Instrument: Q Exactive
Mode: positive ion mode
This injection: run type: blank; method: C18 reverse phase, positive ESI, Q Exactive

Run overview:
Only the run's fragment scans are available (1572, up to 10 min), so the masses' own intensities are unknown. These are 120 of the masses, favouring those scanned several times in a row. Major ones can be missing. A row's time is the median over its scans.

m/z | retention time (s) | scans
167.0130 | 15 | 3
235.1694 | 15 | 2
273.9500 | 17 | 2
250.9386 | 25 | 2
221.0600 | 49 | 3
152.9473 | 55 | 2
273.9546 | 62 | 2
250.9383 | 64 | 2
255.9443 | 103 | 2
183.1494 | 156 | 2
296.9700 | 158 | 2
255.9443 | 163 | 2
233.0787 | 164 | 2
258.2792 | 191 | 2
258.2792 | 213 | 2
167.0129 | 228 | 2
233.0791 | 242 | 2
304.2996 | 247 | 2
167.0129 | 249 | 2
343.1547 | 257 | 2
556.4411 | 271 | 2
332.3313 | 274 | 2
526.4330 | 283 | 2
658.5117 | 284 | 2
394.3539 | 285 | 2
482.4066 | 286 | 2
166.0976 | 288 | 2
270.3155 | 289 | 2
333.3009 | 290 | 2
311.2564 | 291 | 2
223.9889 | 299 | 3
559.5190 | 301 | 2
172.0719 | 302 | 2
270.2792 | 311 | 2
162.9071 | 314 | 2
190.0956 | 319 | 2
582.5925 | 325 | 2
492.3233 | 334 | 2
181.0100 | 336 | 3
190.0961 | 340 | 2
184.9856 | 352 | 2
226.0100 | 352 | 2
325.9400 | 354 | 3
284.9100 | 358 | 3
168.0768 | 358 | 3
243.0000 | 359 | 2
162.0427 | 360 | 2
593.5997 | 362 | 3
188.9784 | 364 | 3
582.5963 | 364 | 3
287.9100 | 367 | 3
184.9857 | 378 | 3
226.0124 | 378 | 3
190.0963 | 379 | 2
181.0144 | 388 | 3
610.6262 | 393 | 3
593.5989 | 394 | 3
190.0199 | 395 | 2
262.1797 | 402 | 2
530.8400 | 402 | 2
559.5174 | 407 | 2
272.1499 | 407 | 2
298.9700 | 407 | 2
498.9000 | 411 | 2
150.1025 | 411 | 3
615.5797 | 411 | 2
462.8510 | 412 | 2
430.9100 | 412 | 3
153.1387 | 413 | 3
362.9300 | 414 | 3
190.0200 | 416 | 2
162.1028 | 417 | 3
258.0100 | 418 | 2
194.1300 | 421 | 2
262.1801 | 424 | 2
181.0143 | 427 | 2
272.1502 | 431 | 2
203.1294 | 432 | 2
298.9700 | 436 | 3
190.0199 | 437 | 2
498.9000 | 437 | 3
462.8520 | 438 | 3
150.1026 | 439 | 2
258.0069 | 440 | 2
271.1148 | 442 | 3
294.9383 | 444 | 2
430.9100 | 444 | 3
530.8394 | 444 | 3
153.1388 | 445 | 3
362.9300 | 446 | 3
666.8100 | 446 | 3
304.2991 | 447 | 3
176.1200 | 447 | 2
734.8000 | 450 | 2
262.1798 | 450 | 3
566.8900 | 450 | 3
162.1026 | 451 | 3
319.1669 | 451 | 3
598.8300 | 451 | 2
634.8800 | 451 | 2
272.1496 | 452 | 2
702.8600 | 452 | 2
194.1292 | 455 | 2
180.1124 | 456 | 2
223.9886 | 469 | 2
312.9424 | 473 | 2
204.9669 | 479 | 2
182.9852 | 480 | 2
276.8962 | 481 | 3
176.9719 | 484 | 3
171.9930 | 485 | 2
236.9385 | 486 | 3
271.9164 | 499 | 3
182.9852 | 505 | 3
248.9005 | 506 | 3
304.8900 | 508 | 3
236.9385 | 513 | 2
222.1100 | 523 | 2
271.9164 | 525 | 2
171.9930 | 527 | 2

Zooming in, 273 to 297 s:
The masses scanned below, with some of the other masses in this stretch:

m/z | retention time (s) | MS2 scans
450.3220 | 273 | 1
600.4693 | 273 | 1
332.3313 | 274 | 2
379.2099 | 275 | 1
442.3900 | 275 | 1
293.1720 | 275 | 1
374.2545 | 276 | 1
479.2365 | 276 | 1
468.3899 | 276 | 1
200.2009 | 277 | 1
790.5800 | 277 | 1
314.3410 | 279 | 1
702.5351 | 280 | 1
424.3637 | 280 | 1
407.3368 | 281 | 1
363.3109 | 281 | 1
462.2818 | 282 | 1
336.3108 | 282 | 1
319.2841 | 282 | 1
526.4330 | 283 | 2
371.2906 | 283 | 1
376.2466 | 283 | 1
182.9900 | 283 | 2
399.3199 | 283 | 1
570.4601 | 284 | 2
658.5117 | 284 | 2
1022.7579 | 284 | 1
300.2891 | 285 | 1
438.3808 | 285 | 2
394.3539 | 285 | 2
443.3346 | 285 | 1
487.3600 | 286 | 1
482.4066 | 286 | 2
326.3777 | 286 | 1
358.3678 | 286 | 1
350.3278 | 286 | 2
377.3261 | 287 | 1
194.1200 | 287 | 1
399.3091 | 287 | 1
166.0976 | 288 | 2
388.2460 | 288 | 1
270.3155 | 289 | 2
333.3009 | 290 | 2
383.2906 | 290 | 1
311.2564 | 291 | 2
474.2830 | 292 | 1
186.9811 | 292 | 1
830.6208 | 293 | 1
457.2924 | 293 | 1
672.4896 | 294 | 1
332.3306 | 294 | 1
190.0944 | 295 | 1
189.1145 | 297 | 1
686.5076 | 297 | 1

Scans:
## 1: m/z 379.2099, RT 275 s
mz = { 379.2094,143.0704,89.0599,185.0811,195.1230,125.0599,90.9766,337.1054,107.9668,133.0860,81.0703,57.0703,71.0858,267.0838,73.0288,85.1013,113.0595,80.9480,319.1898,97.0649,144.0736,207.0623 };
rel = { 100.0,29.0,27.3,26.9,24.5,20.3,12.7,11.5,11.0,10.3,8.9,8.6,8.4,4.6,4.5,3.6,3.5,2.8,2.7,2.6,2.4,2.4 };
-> Ion C19H32NaO6+, likely [M+Na]+ of C19H32O6; structure open. This ion alone may not settle the call. (p = 0.80).
Annotated peaks: m/z 379.2094 C19H32NaO6+ (precursor); m/z 267.0838 C11H16NaO6+; m/z 207.0623 C9H12NaO4+; m/z 195.1230 C8H19O5+; m/z 185.0811 C9H13O4+; m/z 143.0704 C7H11O3+; m/z 133.0860 C6H13O3+; m/z 125.0599 C7H9O2+; m/z 113.0595 C6H9O2+; m/z 97.0649 C6H9O+; m/z 89.0599 C4H9O2+; m/z 85.1013 C6H13+; m/z 81.0703 C6H9+; m/z 73.0288 C3H5O2+; m/z 71.0858 C5H11+; m/z 57.0703 C4H9+

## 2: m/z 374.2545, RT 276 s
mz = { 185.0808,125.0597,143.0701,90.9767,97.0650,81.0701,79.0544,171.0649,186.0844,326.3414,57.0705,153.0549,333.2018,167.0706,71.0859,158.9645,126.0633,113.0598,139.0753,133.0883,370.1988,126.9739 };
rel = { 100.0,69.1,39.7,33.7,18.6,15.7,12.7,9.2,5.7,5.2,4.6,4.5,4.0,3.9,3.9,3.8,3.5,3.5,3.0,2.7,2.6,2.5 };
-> Comes out with scan 1, and together they fit one molecule, C19H32O6, as [M+Na]+ there and [M+NH4]+ here. That would make the ion C19H36NO6+.
Annotated peaks: m/z 185.0808 C9H13O4+; m/z 171.0649 C8H11O4+; m/z 153.0549 C8H9O3+; m/z 143.0701 C7H11O3+; m/z 125.0597 C7H9O2+; m/z 97.0650 C6H9O+; m/z 81.0701 C6H9+; m/z 79.0544 C6H7+; m/z 57.0705 C4H9+

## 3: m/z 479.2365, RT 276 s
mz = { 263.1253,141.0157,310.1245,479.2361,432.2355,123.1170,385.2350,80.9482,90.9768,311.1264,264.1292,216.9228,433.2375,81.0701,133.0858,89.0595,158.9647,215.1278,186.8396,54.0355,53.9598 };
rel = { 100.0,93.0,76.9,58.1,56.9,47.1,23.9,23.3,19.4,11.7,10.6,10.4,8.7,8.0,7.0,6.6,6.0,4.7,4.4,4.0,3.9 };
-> Ion C22H36N2NaO8+, likely [M+Na]+ of C22H36N2O8; structure open. (p = 0.90). Likely class: Prenol lipids.
Annotated peaks: m/z 479.2361 C22H36N2NaO8+ (precursor); m/z 385.2350 C19H33N2O6+ (loss of C3H3NaO2); m/z 310.1245 C13H21NNaO6+; m/z 215.1278 C11H19O4+; m/z 141.0157 C4H6NaO4+; m/z 133.0858 C6H13O3+; m/z 123.1170 C9H15+; m/z 89.0595 C4H9O2+; m/z 81.0701 C6H9+

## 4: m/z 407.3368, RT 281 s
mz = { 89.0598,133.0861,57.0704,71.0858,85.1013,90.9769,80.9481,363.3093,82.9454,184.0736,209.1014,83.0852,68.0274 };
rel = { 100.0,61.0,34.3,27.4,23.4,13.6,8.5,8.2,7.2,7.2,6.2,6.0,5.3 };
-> C22H46O6, [M+H]+: Laureth-5 or an isomer (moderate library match). CCCCCCCCCCCCOCCOCCOCCOCCOCCO Chain, branch and double-bond positions are not determined. (Organic oxygen compounds > Organooxygen compounds).
Annotated peaks: m/z 85.1013 C6H13+; m/z 83.0852 C6H11+; m/z 71.0858 C5H11+; m/z 57.0704 C4H9+

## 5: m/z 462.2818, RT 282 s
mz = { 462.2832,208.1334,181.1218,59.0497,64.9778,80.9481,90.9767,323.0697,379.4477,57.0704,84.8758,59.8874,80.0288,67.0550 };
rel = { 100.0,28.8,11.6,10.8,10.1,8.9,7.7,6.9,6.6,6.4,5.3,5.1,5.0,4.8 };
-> Fragments with one fitting formula: 67.0550 C5H7+, 59.0497 C3H7O+, 57.0704 C4H9+.

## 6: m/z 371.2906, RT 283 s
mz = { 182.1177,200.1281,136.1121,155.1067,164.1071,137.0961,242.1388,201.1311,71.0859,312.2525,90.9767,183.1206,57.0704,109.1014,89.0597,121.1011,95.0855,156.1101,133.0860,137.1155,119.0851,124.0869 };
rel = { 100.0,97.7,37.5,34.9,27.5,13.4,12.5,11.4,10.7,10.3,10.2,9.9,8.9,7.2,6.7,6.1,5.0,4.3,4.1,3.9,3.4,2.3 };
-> Composition C20H39N2O4+; not identified further. (p = 1.00). Likely class: Fatty Acyls.
Annotated peaks: m/z 312.2525 C18H34NO3+ (loss of C2H5NO); m/z 242.1388 C12H20NO4+; m/z 200.1281 C10H18NO3+; m/z 182.1177 C10H16NO2+; m/z 164.1071 C10H14NO+; m/z 155.1067 C9H15O2+; m/z 137.0961 C9H13O+; m/z 136.1121 C9H14N+; m/z 121.1011 C9H13+; m/z 109.1014 C8H13+; m/z 95.0855 C7H11+; m/z 71.0859 C5H11+; m/z 57.0704 C4H9+

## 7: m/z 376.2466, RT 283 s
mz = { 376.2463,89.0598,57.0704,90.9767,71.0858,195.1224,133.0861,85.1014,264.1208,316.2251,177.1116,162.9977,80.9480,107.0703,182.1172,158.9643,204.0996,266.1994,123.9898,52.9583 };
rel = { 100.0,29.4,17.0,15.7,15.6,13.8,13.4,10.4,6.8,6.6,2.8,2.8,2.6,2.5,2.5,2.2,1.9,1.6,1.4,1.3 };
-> Ion C20H35NNaO4+, likely [M+Na]+ of C20H35NO4; structure open. (p = 0.71).
Annotated peaks: m/z 376.2463 C20H35NNaO4+ (precursor); m/z 316.2251 C18H31NNaO2+ (loss of C2H4O2); m/z 264.1208 C12H19NNaO4+; m/z 204.0996 C10H15NNaO2+; m/z 182.1172 C10H16NO2+; m/z 107.0703 C4H11O3+; m/z 85.1014 C6H13+; m/z 71.0858 C5H11+; m/z 57.0704 C4H9+

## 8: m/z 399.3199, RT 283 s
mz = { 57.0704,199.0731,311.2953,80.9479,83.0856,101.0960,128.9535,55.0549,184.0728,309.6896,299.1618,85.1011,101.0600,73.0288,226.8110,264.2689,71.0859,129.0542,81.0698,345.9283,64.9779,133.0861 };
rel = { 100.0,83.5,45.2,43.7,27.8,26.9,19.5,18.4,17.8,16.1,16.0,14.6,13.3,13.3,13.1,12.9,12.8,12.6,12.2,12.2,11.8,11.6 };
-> Fragments with one fitting formula: 133.0861 C6H13O3+, 101.0600 C5H9O2+, 85.1011 C6H13+, 83.0856 C6H11+, 81.0698 C6H9+, 73.0288 C3H5O2+, 71.0859 C5H11+, 57.0704 C4H9+, 55.0549 C4H7+.

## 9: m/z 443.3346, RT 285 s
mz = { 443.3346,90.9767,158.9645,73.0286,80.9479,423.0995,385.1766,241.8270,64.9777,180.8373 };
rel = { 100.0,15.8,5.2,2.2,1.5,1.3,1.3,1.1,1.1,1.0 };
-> Composition C23H48NaO6+; not identified further. This ion alone may not settle the call.

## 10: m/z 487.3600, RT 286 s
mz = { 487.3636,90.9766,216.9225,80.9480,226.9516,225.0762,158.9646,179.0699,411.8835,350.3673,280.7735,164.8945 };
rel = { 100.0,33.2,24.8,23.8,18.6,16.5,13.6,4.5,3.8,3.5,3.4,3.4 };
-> Ion formula probably C25H52NaO7+. This ion alone may not settle the call.

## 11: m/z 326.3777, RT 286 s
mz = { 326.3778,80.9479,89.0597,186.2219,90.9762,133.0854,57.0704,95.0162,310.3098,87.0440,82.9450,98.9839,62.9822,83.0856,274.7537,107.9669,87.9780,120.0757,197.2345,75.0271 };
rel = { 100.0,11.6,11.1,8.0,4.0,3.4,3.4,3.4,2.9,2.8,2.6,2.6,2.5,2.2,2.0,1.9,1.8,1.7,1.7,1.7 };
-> Ion formula probably C22H48N+.

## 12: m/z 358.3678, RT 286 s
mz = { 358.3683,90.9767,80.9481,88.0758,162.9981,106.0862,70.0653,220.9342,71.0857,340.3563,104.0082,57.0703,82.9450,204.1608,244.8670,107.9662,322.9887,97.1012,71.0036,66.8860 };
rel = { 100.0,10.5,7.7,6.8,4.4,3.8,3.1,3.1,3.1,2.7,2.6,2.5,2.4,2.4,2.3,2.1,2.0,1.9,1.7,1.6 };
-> Ion formula probably C22H48NO2+.

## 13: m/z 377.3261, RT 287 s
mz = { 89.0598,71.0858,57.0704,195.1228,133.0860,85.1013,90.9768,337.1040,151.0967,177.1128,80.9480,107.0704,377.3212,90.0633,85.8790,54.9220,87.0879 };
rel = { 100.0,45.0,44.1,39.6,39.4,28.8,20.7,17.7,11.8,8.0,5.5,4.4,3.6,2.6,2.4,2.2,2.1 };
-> [M+H]+ of C21H44O5; a weak lead is 2-[2-[2-(2-tridecoxyethoxy)ethoxy]ethoxy]ethanol, CCCCCCCCCCCCCOCCOCCOCCOCCO or something close to it. (p = 0.58). Likely class: Organooxygen compounds.
Annotated peaks: m/z 195.1228 C8H19O5+; m/z 151.0967 C6H15O4+; m/z 107.0704 C4H11O3+; m/z 85.1013 C6H13+; m/z 71.0858 C5H11+; m/z 57.0704 C4H9+

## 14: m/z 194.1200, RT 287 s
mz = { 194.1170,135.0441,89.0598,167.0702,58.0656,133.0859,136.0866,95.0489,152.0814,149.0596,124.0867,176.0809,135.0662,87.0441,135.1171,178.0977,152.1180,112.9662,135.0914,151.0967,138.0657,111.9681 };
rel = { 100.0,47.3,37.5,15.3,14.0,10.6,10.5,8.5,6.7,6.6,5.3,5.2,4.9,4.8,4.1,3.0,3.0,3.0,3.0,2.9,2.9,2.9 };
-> Fragments with one fitting formula: 89.0598 C4H9O2+, 58.0656 C3H8N+.

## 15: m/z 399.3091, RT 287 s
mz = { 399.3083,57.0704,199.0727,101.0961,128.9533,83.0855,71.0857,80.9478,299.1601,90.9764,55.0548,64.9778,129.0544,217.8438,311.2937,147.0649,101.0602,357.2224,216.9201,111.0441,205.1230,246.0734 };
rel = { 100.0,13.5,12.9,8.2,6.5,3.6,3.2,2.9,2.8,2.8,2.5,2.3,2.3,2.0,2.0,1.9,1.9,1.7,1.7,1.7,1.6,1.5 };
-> Appears at about the same time as scan 13, and together they fit one molecule, C21H44O5, as [M+H]+ there and [M+Na]+ here. That would make the ion C21H44NaO5+.
Annotated peaks: m/z 399.3083 C21H44NaO5+ (precursor); m/z 311.2937 C20H39O2+; m/z 147.0649 C6H11O4+; m/z 129.0544 C6H9O3+; m/z 111.0441 C6H7O2+; m/z 101.0961 C6H13O+; m/z 101.0602 C5H9O2+; m/z 83.0855 C6H11+; m/z 71.0857 C5H11+; m/z 57.0704 C4H9+; m/z 55.0548 C4H7+

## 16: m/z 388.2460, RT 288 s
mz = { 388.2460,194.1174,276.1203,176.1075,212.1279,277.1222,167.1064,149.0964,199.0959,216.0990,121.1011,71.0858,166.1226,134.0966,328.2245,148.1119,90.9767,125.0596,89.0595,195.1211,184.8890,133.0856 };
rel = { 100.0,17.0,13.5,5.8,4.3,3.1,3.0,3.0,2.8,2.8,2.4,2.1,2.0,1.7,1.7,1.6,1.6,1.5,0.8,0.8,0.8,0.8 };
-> Ion C21H35NNaO4+, likely [M+Na]+ of C21H35NO4; structure open. This ion alone may not settle the call. (p = 0.92).
Annotated peaks: m/z 388.2460 C21H35NNaO4+ (precursor); m/z 328.2245 C19H31NNaO2+ (loss of C2H4O2); m/z 276.1203 C13H19NNaO4+; m/z 216.0990 C11H15NNaO2+; m/z 212.1279 C11H18NO3+; m/z 199.0959 C10H15O4+; m/z 194.1174 C11H16NO2+; m/z 176.1075 C11H14NO+; m/z 167.1064 C10H15O2+; m/z 166.1226 C10H16NO+; m/z 149.0964 C10H13O+; m/z 148.1119 C10H14N+; m/z 134.0966 C9H12N+; m/z 125.0596 C7H9O2+; m/z 121.1011 C9H13+; m/z 71.0858 C5H11+

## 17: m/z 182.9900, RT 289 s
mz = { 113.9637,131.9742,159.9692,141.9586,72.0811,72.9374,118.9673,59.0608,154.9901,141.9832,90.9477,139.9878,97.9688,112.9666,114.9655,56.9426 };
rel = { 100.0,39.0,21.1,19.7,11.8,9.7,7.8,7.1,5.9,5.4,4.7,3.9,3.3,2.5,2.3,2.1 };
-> Likely inorganic or metal-containing ion. (p = 0.80)

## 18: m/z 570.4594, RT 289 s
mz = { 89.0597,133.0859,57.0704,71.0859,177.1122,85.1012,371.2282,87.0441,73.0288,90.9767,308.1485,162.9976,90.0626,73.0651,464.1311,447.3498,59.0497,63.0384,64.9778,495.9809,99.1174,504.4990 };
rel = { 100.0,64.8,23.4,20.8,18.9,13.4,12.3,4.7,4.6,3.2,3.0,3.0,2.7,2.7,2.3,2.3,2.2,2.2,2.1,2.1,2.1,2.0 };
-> [M+NH4]+ of C29H60O9; a weak lead is CCCCCCCCCCCCCOCCOCCOCCOCCOCCOCCOCCOCCO or something close to it. (p = 0.54). Likely class: Organooxygen compounds.
Annotated peaks: m/z 371.2282 C16H35O9+; m/z 177.1122 C8H17O4+; m/z 133.0859 C6H13O3+; m/z 89.0597 C4H9O2+; m/z 87.0441 C4H7O2+; m/z 85.1012 C6H13+; m/z 73.0288 C3H5O2+; m/z 71.0859 C5H11+; m/z 57.0704 C4H9+

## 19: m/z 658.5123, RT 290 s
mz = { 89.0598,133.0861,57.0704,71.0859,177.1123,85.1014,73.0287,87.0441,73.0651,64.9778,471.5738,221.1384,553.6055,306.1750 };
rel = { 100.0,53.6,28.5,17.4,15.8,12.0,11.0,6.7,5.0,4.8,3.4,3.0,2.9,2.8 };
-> [M+NH4]+ of C33H68O11; a weak lead is C13-Alcohol-10-ethoxylate, CCCCCCCCCCCCCOCCOCCOCCOCCOCCOCCOCCOCCOCCOCCO or something close to it. (p = 0.52).
Annotated peaks: m/z 177.1123 C8H17O4+; m/z 133.0861 C6H13O3+; m/z 89.0598 C4H9O2+; m/z 87.0441 C4H7O2+; m/z 85.1014 C6H13+; m/z 73.0651 C4H9O+; m/z 73.0287 C3H5O2+; m/z 71.0859 C5H11+; m/z 57.0704 C4H9+

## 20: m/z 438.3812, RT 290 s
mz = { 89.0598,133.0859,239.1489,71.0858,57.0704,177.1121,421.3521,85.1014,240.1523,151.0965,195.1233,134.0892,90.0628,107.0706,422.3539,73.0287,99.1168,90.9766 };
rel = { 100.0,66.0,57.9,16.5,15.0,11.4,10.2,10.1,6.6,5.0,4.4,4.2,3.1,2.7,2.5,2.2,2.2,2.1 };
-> Ion C23H52NO6+, likely [M+NH4]+ of C23H48O6; structure open. (p = 0.89). Likely class: Organooxygen compounds.
Structure candidates for C23H48O6 [M+NH4]+, most likely first: 2-[2-[2-[2-(2-tridecoxyethoxy)ethoxy]ethoxy]ethoxy]ethanol, CCCCCCCCCCCCCOCCOCCOCCOCCOCCO, p=13%; CCCCCCCCCCCC(C)OCCOCCOCCOCCOCCO (in silico), p=8%; CCCCCCCC(CCCCC)OCCOCCOCCOCCOCCO, p=3%; not listed, p=76%
Annotated peaks: m/z 421.3521 C23H49O6+ (loss of NH3); m/z 239.1489 C10H23O6+; m/z 195.1233 C8H19O5+; m/z 151.0965 C6H15O4+; m/z 85.1014 C6H13+; m/z 71.0858 C5H11+; m/z 57.0704 C4H9+

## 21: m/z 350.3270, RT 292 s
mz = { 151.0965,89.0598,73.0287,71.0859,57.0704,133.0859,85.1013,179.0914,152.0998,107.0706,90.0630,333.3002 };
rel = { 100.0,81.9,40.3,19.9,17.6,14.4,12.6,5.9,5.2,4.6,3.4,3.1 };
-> [M+NH4]+ of C19H40O4; a weak lead is 2-[2-(2-tridecoxyethoxy)ethoxy]ethanol, CCCCCCCCCCCCCOCCOCCOCCO or something close to it. (p = 0.64). Likely class: Organooxygen compounds.
Annotated peaks: m/z 151.0965 C6H15O4+; m/z 107.0706 C4H11O3+; m/z 85.1013 C6H13+; m/z 73.0287 C3H5O2+; m/z 71.0859 C5H11+; m/z 57.0704 C4H9+

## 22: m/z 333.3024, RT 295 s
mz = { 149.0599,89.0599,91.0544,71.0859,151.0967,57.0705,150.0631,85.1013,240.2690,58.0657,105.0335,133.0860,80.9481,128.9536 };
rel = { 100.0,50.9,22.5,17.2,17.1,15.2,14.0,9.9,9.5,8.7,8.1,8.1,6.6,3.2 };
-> Appears at about the same time as scan 21, and the two masses fit one molecule, C19H40O4, as [M+NH4]+ there and [M+H]+ here. The ion is then C19H41O4+.
Structure candidates for C19H40O4 [M+H]+, most likely first: 2-[2-(2-tridecoxyethoxy)ethoxy]ethanol, CCCCCCCCCCCCCOCCOCCOCCO, p=37%; 2-[2-[2-(11-methyldodecoxy)ethoxy]ethoxy]ethanol, CC(C)CCCCCCCCCCOCCOCCOCCO, p=3%; not listed, p=60%
Annotated peaks: m/z 151.0967 C6H15O4+; m/z 91.0544 C7H7+; m/z 85.1013 C6H13+; m/z 71.0859 C5H11+; m/z 57.0705 C4H9+

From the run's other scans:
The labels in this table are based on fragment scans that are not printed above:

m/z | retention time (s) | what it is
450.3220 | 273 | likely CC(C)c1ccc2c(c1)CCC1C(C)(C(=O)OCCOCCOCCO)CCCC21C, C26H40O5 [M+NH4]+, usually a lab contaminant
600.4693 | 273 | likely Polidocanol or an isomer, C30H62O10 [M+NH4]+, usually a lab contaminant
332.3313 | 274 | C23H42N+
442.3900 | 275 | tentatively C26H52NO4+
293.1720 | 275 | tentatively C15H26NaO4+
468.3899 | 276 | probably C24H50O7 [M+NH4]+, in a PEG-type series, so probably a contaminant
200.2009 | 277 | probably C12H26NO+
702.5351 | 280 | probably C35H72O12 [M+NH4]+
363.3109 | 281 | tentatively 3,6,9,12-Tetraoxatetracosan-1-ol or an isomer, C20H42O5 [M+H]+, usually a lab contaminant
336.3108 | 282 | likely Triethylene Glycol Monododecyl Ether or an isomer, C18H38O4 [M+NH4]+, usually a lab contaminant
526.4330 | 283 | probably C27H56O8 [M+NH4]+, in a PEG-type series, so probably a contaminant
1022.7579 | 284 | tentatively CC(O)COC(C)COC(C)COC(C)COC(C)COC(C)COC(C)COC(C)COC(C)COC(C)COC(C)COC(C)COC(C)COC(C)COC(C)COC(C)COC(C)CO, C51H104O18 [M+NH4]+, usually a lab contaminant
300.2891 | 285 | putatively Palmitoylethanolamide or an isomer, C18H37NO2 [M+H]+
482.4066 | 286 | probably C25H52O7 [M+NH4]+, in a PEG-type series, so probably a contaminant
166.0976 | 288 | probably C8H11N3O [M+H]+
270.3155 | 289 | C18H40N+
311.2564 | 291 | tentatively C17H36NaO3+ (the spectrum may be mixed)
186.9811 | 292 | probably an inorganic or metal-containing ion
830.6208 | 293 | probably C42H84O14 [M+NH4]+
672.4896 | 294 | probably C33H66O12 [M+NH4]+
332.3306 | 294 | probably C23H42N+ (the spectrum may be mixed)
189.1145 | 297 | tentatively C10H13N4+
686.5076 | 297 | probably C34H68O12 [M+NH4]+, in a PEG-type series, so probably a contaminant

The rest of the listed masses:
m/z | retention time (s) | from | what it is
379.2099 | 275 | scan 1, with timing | probably [M+Na]+ of the molecule that gives 374.2545 (C19H32O6)
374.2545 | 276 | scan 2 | probably C19H32O6 [M+NH4]+
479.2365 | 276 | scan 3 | probably C22H36N2O8 [M+Na]+
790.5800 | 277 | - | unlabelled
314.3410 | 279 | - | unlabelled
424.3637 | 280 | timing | probably [M+NH4]+ of the molecule that gives 407.3368 (tentatively Laureth-5 or an isomer), usually a lab contaminant
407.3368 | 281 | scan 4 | tentatively Laureth-5 or an isomer, C22H46O6 [M+H]+, usually a lab contaminant
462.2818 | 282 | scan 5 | unlabelled
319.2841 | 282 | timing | probably [M+H]+ of the molecule that gives 336.3108 (likely Triethylene Glycol Monododecyl Ether or an isomer), usually a lab contaminant
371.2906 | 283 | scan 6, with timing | probably [M+NH4]+ of the molecule that gives 376.2466 (C20H35NO4)
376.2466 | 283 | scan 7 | probably C20H35NO4 [M+Na]+
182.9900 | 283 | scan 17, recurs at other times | probably an inorganic or metal-containing ion (perhaps background, or a peak's tail)
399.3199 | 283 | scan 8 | unlabelled
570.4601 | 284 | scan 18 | tentatively CCCCCCCCCCCCCOCCOCCOCCOCCOCCOCCOCCOCCO or an isomer, C29H60O9 [M+NH4]+, usually a lab contaminant
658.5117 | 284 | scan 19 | tentatively C13-Alcohol-10-ethoxylate or an isomer, C33H68O11 [M+NH4]+, usually a lab contaminant
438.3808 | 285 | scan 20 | probably C23H48O6 [M+NH4]+, in a PEG-type series, so probably a contaminant
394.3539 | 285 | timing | probably [M+NH4]+ of the molecule that gives 377.3261 (C21H44O5), usually a lab contaminant
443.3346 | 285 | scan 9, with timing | probably [M+Na]+ of the molecule that gives 438.3808 (C23H48O6), in a PEG-type series, so probably a contaminant
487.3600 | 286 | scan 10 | tentatively C25H52NaO7+
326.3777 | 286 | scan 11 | tentatively C22H48N+
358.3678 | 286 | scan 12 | tentatively C22H48NO2+
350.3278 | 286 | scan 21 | tentatively 2-[2-(2-tridecoxyethoxy)ethoxy]ethanol or an isomer, C19H40O4 [M+NH4]+, usually a lab contaminant
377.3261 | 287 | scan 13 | tentatively 2-[2-[2-(2-tridecoxyethoxy)ethoxy]ethoxy]ethanol or an isomer, C21H44O5 [M+H]+, usually a lab contaminant
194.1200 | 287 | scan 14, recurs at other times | unlabelled (perhaps background, or a peak's tail)
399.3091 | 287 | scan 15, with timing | probably [M+Na]+ of the molecule that gives 377.3261 (C21H44O5), usually a lab contaminant
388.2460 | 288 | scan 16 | probably C21H35NO4 [M+Na]+
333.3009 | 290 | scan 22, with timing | probably [M+H]+ of the molecule that gives 350.3278 (tentatively 2-[2-(2-tridecoxyethoxy)ethoxy]ethanol or an isomer), usually a lab contaminant
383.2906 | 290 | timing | probably [M+NH4]+ of the molecule that gives 388.2460 (C21H35NO4)
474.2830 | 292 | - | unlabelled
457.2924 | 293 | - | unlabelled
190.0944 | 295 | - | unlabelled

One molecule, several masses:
- At 276 s, 2 masses probably come from one molecule, C19H32O6: 374.2545 [M+NH4]+ and 379.2099 [M+Na]+.
- At 281 s, 2 masses probably come from one molecule, tentatively Laureth-5 or an isomer (C22H46O6), usually a lab contaminant: 407.3368 [M+H]+ and 424.3637 [M+NH4]+.
- At 282 s, 2 masses probably come from one molecule, likely Triethylene Glycol Monododecyl Ether or an isomer (C18H38O4), usually a lab contaminant: 336.3108 [M+NH4]+ and 319.2841 [M+H]+.
- At 283 s, 2 masses probably come from one molecule, C20H35NO4: 376.2466 [M+Na]+ and 371.2906 [M+NH4]+.
- At 285 s, 2 masses probably come from one molecule, C23H48O6, in a PEG-type series, so probably a contaminant: 438.3808 [M+NH4]+ and 443.3346 [M+Na]+.
- At 286 s, 2 masses probably come from one molecule, tentatively 2-[2-(2-tridecoxyethoxy)ethoxy]ethanol or an isomer (C19H40O4), usually a lab contaminant: 350.3278 [M+NH4]+ and 333.3009 [M+H]+.
- At 287 s, 3 masses probably come from one molecule, tentatively 2-[2-[2-(2-tridecoxyethoxy)ethoxy]ethoxy]ethanol or an isomer (C21H44O5), usually a lab contaminant: 377.3261 [M+H]+, 399.3091 [M+Na]+ and 394.3539 [M+NH4]+.
- At 288 s, 2 masses probably come from one molecule, C21H35NO4: 388.2460 [M+Na]+ and 383.2906 [M+NH4]+.